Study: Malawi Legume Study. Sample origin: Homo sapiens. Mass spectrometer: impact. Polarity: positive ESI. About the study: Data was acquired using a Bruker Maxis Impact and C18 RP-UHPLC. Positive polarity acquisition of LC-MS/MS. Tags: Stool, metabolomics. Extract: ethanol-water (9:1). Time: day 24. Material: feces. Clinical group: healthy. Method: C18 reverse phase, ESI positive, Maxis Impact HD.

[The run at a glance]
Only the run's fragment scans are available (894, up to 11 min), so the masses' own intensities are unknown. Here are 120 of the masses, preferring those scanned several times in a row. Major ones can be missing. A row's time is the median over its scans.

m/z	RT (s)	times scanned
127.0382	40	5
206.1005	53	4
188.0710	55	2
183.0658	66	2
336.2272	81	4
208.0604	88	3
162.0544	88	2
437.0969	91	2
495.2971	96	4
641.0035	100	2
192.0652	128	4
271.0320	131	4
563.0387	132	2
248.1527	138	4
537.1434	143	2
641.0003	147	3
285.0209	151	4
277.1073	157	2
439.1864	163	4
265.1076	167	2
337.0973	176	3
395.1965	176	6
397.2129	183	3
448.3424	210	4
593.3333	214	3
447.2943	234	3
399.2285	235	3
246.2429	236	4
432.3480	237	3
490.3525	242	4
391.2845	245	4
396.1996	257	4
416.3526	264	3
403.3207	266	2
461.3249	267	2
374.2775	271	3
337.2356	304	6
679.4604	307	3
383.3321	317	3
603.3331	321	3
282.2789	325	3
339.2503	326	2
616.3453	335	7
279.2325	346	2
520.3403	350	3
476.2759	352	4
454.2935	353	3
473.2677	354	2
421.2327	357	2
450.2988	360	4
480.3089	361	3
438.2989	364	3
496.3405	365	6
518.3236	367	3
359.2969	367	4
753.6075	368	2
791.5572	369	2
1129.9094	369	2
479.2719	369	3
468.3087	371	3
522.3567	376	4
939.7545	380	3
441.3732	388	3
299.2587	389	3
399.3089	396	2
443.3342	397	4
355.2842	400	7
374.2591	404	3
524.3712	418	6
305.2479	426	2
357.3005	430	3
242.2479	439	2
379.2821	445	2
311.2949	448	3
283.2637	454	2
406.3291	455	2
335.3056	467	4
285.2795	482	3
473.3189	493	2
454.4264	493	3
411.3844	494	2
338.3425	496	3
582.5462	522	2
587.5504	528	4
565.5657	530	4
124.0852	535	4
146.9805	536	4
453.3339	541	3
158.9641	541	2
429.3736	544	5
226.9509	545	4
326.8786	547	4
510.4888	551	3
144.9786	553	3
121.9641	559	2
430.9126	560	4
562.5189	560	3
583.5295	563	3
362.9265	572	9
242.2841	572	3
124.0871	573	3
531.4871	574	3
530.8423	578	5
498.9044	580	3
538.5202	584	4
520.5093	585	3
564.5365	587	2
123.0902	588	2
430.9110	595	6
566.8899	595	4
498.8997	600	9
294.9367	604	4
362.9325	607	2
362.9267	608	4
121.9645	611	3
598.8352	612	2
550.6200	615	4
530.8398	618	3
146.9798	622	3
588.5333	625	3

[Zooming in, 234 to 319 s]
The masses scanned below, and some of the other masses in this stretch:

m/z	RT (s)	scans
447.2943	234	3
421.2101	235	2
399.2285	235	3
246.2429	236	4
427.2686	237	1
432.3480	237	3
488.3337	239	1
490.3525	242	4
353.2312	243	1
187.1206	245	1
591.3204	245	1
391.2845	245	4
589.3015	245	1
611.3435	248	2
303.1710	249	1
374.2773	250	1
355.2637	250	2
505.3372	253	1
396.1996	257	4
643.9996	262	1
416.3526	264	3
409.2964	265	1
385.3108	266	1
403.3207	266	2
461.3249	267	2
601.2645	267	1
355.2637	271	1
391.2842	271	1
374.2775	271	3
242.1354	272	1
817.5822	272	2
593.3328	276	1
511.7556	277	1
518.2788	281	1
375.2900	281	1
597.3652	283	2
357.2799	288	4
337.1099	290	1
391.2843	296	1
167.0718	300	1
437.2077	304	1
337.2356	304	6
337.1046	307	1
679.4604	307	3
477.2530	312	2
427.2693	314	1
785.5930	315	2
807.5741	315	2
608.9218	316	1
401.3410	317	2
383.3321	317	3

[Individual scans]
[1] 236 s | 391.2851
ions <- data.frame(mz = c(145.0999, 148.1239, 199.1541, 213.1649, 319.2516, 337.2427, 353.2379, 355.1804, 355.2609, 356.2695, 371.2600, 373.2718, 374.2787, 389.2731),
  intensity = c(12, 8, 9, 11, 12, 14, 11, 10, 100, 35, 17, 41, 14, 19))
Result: Ion C24H39O4+, likely [M+H]+ of C24H38O4; structure open.
Fragment ions:
  213.1649 C16H21+ loss of C8H18O4
  355.2609 C24H35O2+ loss of 2 H2O
  373.2718 C24H37O3+ loss of H2O

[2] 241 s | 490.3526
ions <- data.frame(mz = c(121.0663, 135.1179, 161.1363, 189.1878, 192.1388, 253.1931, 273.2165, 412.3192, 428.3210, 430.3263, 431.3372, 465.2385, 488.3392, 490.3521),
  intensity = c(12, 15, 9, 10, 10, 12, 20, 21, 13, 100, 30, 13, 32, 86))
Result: Ion formula probably C29H48NO5+.

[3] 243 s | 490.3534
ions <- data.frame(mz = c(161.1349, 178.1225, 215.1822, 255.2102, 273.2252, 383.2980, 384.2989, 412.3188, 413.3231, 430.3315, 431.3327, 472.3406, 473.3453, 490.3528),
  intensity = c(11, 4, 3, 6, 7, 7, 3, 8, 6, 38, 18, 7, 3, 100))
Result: Ion C29H48NO5+, likely [M+H]+ of C29H47NO5; structure open. Class: Steroids and steroid derivatives. This scan alone may not settle the call.
Fragment ions:
  178.1225 C11H16NO+
  255.2102 C19H27+
  413.3231 C24H45O5+ loss of C5H3N
  430.3315 C27H44NO3+ loss of C2H4O2
  472.3406 C29H46NO4+ loss of H2O
  490.3528 C29H48NO5+ precursor

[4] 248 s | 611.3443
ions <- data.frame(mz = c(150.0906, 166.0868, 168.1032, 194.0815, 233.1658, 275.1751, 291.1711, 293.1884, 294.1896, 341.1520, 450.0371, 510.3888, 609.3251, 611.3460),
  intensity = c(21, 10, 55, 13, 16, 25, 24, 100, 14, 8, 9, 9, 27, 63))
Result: Ion C33H47N4O7+, likely [M+H]+ of C33H46N4O7; structure open. Class: Tetrapyrroles and derivatives. This scan alone may not settle the call.
Fragment ions:
  150.0906 C9H12NO+
  166.0868 C9H12NO2+
  168.1032 C9H14NO2+
  194.0815 C10H12NO3+
  233.1658 C14H21N2O+
  275.1751 C16H23N2O2+
  291.1711 C16H23N2O3+
  341.1520 C19H21N2O4+
  611.3460 C33H47N4O7+ precursor

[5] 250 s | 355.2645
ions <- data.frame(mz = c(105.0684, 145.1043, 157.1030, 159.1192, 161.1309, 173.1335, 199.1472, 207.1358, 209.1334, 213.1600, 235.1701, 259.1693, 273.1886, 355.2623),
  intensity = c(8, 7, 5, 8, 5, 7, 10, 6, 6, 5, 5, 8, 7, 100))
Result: Ion formula C24H35O2+; adduct and structure open. May be an in-source fragment.

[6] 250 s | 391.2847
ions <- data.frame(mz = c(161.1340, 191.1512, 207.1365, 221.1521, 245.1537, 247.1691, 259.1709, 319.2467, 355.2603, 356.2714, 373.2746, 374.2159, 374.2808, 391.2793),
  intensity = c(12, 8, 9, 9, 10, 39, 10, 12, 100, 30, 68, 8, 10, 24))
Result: Ion formula C24H39O4+; adduct and structure open. Class: Steroids and steroid derivatives.
Fragment ions:
  207.1365 C13H19O2+ loss of C11H20O2
  221.1521 C14H21O2+ loss of C10H18O2
  245.1537 C16H21O2+ loss of C8H18O2
  247.1691 C16H23O2+ loss of C8H16O2
  259.1709 C17H23O2+ loss of C7H16O2
  373.2746 C24H37O3+ loss of H2O

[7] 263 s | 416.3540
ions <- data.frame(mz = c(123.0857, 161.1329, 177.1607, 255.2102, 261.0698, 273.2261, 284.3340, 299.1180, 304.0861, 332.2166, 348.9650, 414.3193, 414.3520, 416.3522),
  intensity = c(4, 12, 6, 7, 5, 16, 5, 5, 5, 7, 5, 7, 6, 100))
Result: Ion formula probably C27H46NO2+.

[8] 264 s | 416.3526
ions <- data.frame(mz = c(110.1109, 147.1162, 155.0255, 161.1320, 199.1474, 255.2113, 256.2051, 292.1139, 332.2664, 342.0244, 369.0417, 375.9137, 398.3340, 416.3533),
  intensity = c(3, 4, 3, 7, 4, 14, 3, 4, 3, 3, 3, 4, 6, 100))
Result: Tentatively Tomatidine, CC1CCC2(NC1)OC1CC3C4CCC5CC(O)CCC5(C)C4CCC3(C)C1C2C (C27H45NO2, [M+H]+).

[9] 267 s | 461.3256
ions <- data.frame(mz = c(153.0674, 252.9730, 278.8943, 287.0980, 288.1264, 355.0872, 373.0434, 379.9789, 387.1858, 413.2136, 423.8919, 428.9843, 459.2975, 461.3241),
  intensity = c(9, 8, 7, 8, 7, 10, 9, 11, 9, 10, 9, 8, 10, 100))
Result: Ion formula probably C28H45O5+. This scan alone may not settle the call.

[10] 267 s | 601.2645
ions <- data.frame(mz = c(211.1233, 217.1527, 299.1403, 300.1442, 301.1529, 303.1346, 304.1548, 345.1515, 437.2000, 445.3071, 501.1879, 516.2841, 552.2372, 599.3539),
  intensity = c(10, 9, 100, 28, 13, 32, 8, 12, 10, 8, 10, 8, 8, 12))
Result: Ion C33H37N4O7+, likely [M+H]+ of C33H36N4O7; structure open. Class: Tetrapyrroles and derivatives. This scan alone may not settle the call.
Fragment ions:
  211.1233 C14H15N2+
  299.1403 C17H19N2O3+
  303.1346 C16H19N2O4+
  304.1548 C17H22NO4+
  501.1879 C30H29O7+ loss of C3H8N4

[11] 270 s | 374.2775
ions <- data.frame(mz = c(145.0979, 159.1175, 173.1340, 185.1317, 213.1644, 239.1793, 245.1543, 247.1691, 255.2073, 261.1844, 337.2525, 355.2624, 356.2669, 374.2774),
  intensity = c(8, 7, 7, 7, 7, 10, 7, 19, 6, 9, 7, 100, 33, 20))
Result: Formula candidates: C20H37N3NaO2+, score 0.08. Small ions: 159.1175 C12H15+.

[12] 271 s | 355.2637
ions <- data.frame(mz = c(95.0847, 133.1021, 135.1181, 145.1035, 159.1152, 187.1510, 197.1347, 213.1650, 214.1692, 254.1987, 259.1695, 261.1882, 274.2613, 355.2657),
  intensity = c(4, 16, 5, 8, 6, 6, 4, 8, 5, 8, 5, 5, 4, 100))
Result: Ion formula C24H35O2+; adduct and structure open.

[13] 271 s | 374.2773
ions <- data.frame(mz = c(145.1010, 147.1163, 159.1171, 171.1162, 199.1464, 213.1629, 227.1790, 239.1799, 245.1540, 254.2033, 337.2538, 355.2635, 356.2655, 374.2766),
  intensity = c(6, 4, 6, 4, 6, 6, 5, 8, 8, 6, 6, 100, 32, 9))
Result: Small ions: 159.1171 C12H15+, 145.1010 C11H13+.

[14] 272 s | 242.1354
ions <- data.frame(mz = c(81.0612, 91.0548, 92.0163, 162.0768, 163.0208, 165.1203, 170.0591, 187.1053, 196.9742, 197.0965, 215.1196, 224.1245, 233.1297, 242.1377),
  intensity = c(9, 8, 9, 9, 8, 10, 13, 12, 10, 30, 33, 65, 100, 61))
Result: Losses from the precursor: H2O to 224.1245.

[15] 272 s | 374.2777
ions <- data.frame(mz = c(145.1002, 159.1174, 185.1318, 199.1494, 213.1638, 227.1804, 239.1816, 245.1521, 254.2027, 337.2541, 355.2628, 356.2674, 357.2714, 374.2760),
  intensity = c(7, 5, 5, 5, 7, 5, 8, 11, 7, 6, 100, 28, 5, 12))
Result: Formula candidates: C22H36N3O2+, score 0.66. Top candidate: [M+H]+ of C22H35N3O2. If C22H36N3O2+: assigned ions: 227.1804 C17H23+, 213.1638 C16H21+, 199.1494 C15H19+, 185.1318 C14H17+, 159.1174 C12H15+, 145.1002 C11H13+.

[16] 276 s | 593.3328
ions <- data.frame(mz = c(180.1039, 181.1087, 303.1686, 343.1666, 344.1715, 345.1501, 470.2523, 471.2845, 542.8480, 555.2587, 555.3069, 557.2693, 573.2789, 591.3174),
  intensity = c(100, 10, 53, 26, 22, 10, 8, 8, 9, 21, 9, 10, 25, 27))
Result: Ion C33H45N4O6+, likely [M+H]+ of C33H44N4O6; structure open. Some main peaks are unassigned, so the spectrum may be mixed.

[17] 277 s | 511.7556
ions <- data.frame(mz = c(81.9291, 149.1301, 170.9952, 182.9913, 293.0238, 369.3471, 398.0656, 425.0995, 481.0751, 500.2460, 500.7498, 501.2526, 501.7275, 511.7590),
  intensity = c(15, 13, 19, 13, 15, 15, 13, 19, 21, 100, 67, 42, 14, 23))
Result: No annotation.

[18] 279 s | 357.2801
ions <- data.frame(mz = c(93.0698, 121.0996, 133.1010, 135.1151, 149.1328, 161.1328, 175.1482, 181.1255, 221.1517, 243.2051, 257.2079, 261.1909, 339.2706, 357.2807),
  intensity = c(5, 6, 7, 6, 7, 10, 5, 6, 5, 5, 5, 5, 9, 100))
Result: Ion formula C24H37O2+; adduct and structure open.

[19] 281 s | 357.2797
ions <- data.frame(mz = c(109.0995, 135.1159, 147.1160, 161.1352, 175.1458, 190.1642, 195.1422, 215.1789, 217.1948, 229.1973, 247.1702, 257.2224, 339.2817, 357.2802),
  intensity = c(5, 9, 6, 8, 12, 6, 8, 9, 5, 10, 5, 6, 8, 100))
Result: Ion formula C24H37O2+; adduct and structure open.

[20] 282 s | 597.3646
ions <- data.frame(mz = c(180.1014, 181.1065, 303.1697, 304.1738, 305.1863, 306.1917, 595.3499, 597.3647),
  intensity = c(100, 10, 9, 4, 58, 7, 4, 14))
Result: Likely Stercobilinogen, CCC1C(=O)NC(Cc2[nH]c(Cc3[nH]c(CC4NC(=O)C(C)C4CC)c(C)c3CCC(=O)O)c(CCC(=O)O)c2C)C1C (C33H48N4O6, [M+H]+). Class: Tetrapyrroles and derivatives.
Fragment ions:
  180.1014 C10H14NO2+
  303.1697 C17H23N2O3+
  305.1863 C17H25N2O3+
  597.3647 C33H49N4O6+ precursor
Ranked candidates for C33H48N4O6 [M+H]+:
  Stercobilinogen, CCC1C(=O)NC(Cc2[nH]c(Cc3[nH]c(CC4NC(=O)C(C)C4CC)c(C)c3CCC(=O)O)c(CCC(=O)O)c2C)C1C (0.72)
  other (0.28)

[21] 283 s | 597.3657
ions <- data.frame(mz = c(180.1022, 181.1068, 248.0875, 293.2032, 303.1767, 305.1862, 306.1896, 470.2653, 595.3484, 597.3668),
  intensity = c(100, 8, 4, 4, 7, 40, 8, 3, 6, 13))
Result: Tentatively Stercobilinogen, CCC1C(=O)NC(Cc2[nH]c(Cc3[nH]c(CC4NC(=O)C(C)C4CC)c(C)c3CCC(=O)O)c(CCC(=O)O)c2C)C1C (C33H48N4O6, [M+H]+). Class: Tetrapyrroles and derivatives.
Fragment ions:
  180.1022 C10H14NO2+
  303.1767 C22H23O+
  305.1862 C17H25N2O3+
  597.3668 C33H49N4O6+ precursor
Ranked candidates for C33H48N4O6 [M+H]+:
  Stercobilinogen, CCC1C(=O)NC(Cc2[nH]c(Cc3[nH]c(CC4NC(=O)C(C)C4CC)c(C)c3CCC(=O)O)c(CCC(=O)O)c2C)C1C (0.70)
  other (0.30)

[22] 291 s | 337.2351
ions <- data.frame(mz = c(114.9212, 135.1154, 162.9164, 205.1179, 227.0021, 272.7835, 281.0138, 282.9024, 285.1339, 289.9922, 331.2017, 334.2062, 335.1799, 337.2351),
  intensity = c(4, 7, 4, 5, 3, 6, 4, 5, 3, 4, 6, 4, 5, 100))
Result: Ion formula probably C20H33O4+. This scan alone may not settle the call.

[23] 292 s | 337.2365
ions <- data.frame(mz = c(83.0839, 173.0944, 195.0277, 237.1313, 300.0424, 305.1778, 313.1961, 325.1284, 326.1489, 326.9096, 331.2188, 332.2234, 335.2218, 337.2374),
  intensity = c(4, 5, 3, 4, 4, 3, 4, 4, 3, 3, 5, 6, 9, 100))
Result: Ion formula probably C20H33O4+. This scan alone may not settle the call.

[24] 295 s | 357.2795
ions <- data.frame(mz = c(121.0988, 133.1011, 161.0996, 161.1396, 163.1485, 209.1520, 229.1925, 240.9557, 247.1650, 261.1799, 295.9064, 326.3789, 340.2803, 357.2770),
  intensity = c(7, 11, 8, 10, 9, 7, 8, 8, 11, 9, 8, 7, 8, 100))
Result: Ion formula probably C24H37O2+.

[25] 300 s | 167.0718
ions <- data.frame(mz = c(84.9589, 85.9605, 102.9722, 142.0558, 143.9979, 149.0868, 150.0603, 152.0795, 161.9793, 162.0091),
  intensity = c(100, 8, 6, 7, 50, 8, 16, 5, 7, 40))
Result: Ion formula probably C9H11O3+. This scan alone may not settle the call. Some main peaks are unassigned, so the spectrum may be mixed.

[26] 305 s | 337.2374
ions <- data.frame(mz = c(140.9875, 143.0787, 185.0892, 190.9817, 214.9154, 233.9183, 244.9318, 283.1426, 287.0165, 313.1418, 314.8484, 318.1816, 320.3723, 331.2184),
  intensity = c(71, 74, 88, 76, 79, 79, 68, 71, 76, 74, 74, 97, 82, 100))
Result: Ion formula probably C20H33O4+. This scan alone may not settle the call.

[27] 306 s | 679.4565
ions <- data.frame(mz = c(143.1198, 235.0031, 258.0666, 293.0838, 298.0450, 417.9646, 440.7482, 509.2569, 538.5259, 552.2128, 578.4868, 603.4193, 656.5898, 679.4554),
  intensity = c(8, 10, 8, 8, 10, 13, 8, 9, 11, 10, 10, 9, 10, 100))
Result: Ion formula probably C33H68NaO12+. This ion alone may not settle the call.

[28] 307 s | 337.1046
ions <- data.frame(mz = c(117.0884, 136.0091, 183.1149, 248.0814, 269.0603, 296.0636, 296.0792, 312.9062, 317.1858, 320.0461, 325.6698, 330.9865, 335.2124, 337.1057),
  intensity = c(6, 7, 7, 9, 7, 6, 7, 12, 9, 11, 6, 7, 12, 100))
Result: Ion formula probably C20H17O5+. This scan alone may not settle the call.

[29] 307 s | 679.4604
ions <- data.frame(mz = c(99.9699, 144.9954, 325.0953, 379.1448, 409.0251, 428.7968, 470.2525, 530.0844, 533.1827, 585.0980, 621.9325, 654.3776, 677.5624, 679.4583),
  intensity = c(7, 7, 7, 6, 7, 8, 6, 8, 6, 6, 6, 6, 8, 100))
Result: Ion formula probably C33H68NaO12+. This ion alone may not settle the call.

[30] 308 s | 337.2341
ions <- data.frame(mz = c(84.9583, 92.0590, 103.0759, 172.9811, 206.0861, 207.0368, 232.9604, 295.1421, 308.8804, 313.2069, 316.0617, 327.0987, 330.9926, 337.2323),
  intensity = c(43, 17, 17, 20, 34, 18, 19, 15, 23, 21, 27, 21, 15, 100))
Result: Ion formula C18H34NaO4+; adduct and structure open. This ion alone may not settle the call.

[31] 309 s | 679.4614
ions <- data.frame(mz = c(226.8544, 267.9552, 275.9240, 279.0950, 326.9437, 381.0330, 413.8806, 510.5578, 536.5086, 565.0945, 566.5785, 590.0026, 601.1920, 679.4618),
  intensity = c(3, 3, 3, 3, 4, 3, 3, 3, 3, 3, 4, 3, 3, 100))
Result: Ion formula probably C33H68NaO12+. This ion alone may not settle the call.

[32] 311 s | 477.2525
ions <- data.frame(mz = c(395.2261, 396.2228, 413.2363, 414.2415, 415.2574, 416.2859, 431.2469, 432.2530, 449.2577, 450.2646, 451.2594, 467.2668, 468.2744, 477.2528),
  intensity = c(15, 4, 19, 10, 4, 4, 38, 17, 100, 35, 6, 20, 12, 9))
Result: Losses from the precursor: CO to 449.2577, CH2O2 to 431.2469, CH2O2 + H2O to 413.2363.

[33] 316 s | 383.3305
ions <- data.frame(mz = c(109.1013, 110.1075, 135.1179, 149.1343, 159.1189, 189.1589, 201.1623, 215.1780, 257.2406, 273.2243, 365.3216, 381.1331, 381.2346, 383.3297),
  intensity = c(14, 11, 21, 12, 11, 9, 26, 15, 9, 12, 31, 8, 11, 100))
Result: Ion formula C27H43O+; adduct and structure open.

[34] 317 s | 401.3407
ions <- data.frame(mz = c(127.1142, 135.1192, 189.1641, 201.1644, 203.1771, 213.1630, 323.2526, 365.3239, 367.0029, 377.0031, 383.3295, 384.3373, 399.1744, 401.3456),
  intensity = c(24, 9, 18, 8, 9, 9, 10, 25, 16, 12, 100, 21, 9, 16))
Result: Ion C27H45O2+, likely [M+H]+ of C27H44O2; structure open. Class: Steroids and steroid derivatives.
Fragment ions:
  189.1641 C14H21+
  201.1644 C15H21+
  213.1630 C16H21+ loss of C11H24O2
  383.3295 C27H43O+ loss of H2O
  401.3456 C27H45O2+ precursor
Ranked candidates:
  alfacalcidol, C=C1C(=CC=C2CCCC3(C)C2CCC3C(C)CCCC(C)C)CC(O)CC1O as [M+H]+ (0.33)
  7alpha,25-dihydroxycholesterol, CC(CCCC(C)(C)O)C1CCC2C3C(O)C=C4CC(O)CCC4(C)C3CCC12C as [M+H-H2O]+ (0.11)
  cholesta-5,7-dien-3beta,25-diol, CC(CCCC(C)(C)O)C1CCC2C3=CC=C4CC(O)CCC4(C)C3CCC21C as [M+H]+ (0.08)
  3beta-hydroxy-5-cholesten-26-al, CC(C=O)CCCC(C)C1CCC2C3CC=C4CC(O)CCC4(C)C3CCC12C as [M+H]+ (0.07)
  other (0.41)

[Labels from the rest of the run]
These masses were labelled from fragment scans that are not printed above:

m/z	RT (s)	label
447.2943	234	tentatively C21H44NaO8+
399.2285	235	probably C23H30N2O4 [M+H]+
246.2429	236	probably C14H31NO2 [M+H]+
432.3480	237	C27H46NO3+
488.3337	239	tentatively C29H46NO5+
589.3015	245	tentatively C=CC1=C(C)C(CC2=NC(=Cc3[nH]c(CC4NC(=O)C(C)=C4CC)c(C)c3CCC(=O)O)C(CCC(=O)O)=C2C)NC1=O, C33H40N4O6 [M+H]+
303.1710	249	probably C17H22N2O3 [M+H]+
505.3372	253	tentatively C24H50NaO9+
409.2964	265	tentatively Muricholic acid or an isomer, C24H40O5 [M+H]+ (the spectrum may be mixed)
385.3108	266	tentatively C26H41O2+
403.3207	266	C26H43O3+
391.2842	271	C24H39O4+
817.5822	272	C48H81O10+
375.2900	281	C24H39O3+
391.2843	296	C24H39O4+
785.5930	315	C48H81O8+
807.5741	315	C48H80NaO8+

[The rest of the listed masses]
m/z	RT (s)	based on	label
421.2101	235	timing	probably [M+Na]+ of the molecule that gives 399.2285 (C23H30N2O4)
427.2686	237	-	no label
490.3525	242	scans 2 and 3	probably C29H47NO5 [M+H]+
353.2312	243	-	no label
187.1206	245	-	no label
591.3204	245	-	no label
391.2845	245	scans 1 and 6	probably C24H38O4 [M+H]+
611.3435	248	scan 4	probably C33H46N4O7 [M+H]+
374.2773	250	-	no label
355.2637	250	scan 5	probably C24H35O2+
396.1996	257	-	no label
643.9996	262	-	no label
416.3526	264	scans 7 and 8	tentatively Tomatidine, C27H45NO2 [M+H]+
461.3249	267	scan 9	tentatively C28H45O5+
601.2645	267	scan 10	probably C33H36N4O7 [M+H]+
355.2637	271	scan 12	probably C24H35O2+
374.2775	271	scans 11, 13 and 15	no label
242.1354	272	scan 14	no label
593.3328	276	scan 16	probably C33H44N4O6 [M+H]+ (the spectrum may be mixed)
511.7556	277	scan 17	no label
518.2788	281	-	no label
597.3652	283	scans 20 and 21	likely Stercobilinogen, C33H48N4O6 [M+H]+
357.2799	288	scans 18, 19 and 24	probably C24H37O2+
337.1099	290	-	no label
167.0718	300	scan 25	tentatively C9H11O3+ (the spectrum may be mixed)
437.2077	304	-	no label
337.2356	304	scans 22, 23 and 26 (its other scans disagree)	tentatively C20H33O4+
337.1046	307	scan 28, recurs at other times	tentatively C20H17O5+ (perhaps background, or a peak's tail)
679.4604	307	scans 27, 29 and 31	tentatively C33H68NaO12+
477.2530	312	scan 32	no label
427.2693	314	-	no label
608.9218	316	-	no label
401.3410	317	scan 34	probably C27H44O2 [M+H]+
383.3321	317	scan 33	probably C27H43O+

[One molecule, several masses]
- At 235 s, 2 masses probably come from one molecule, C23H30N2O4: 399.2285 [M+H]+ and 421.2101 [M+Na]+.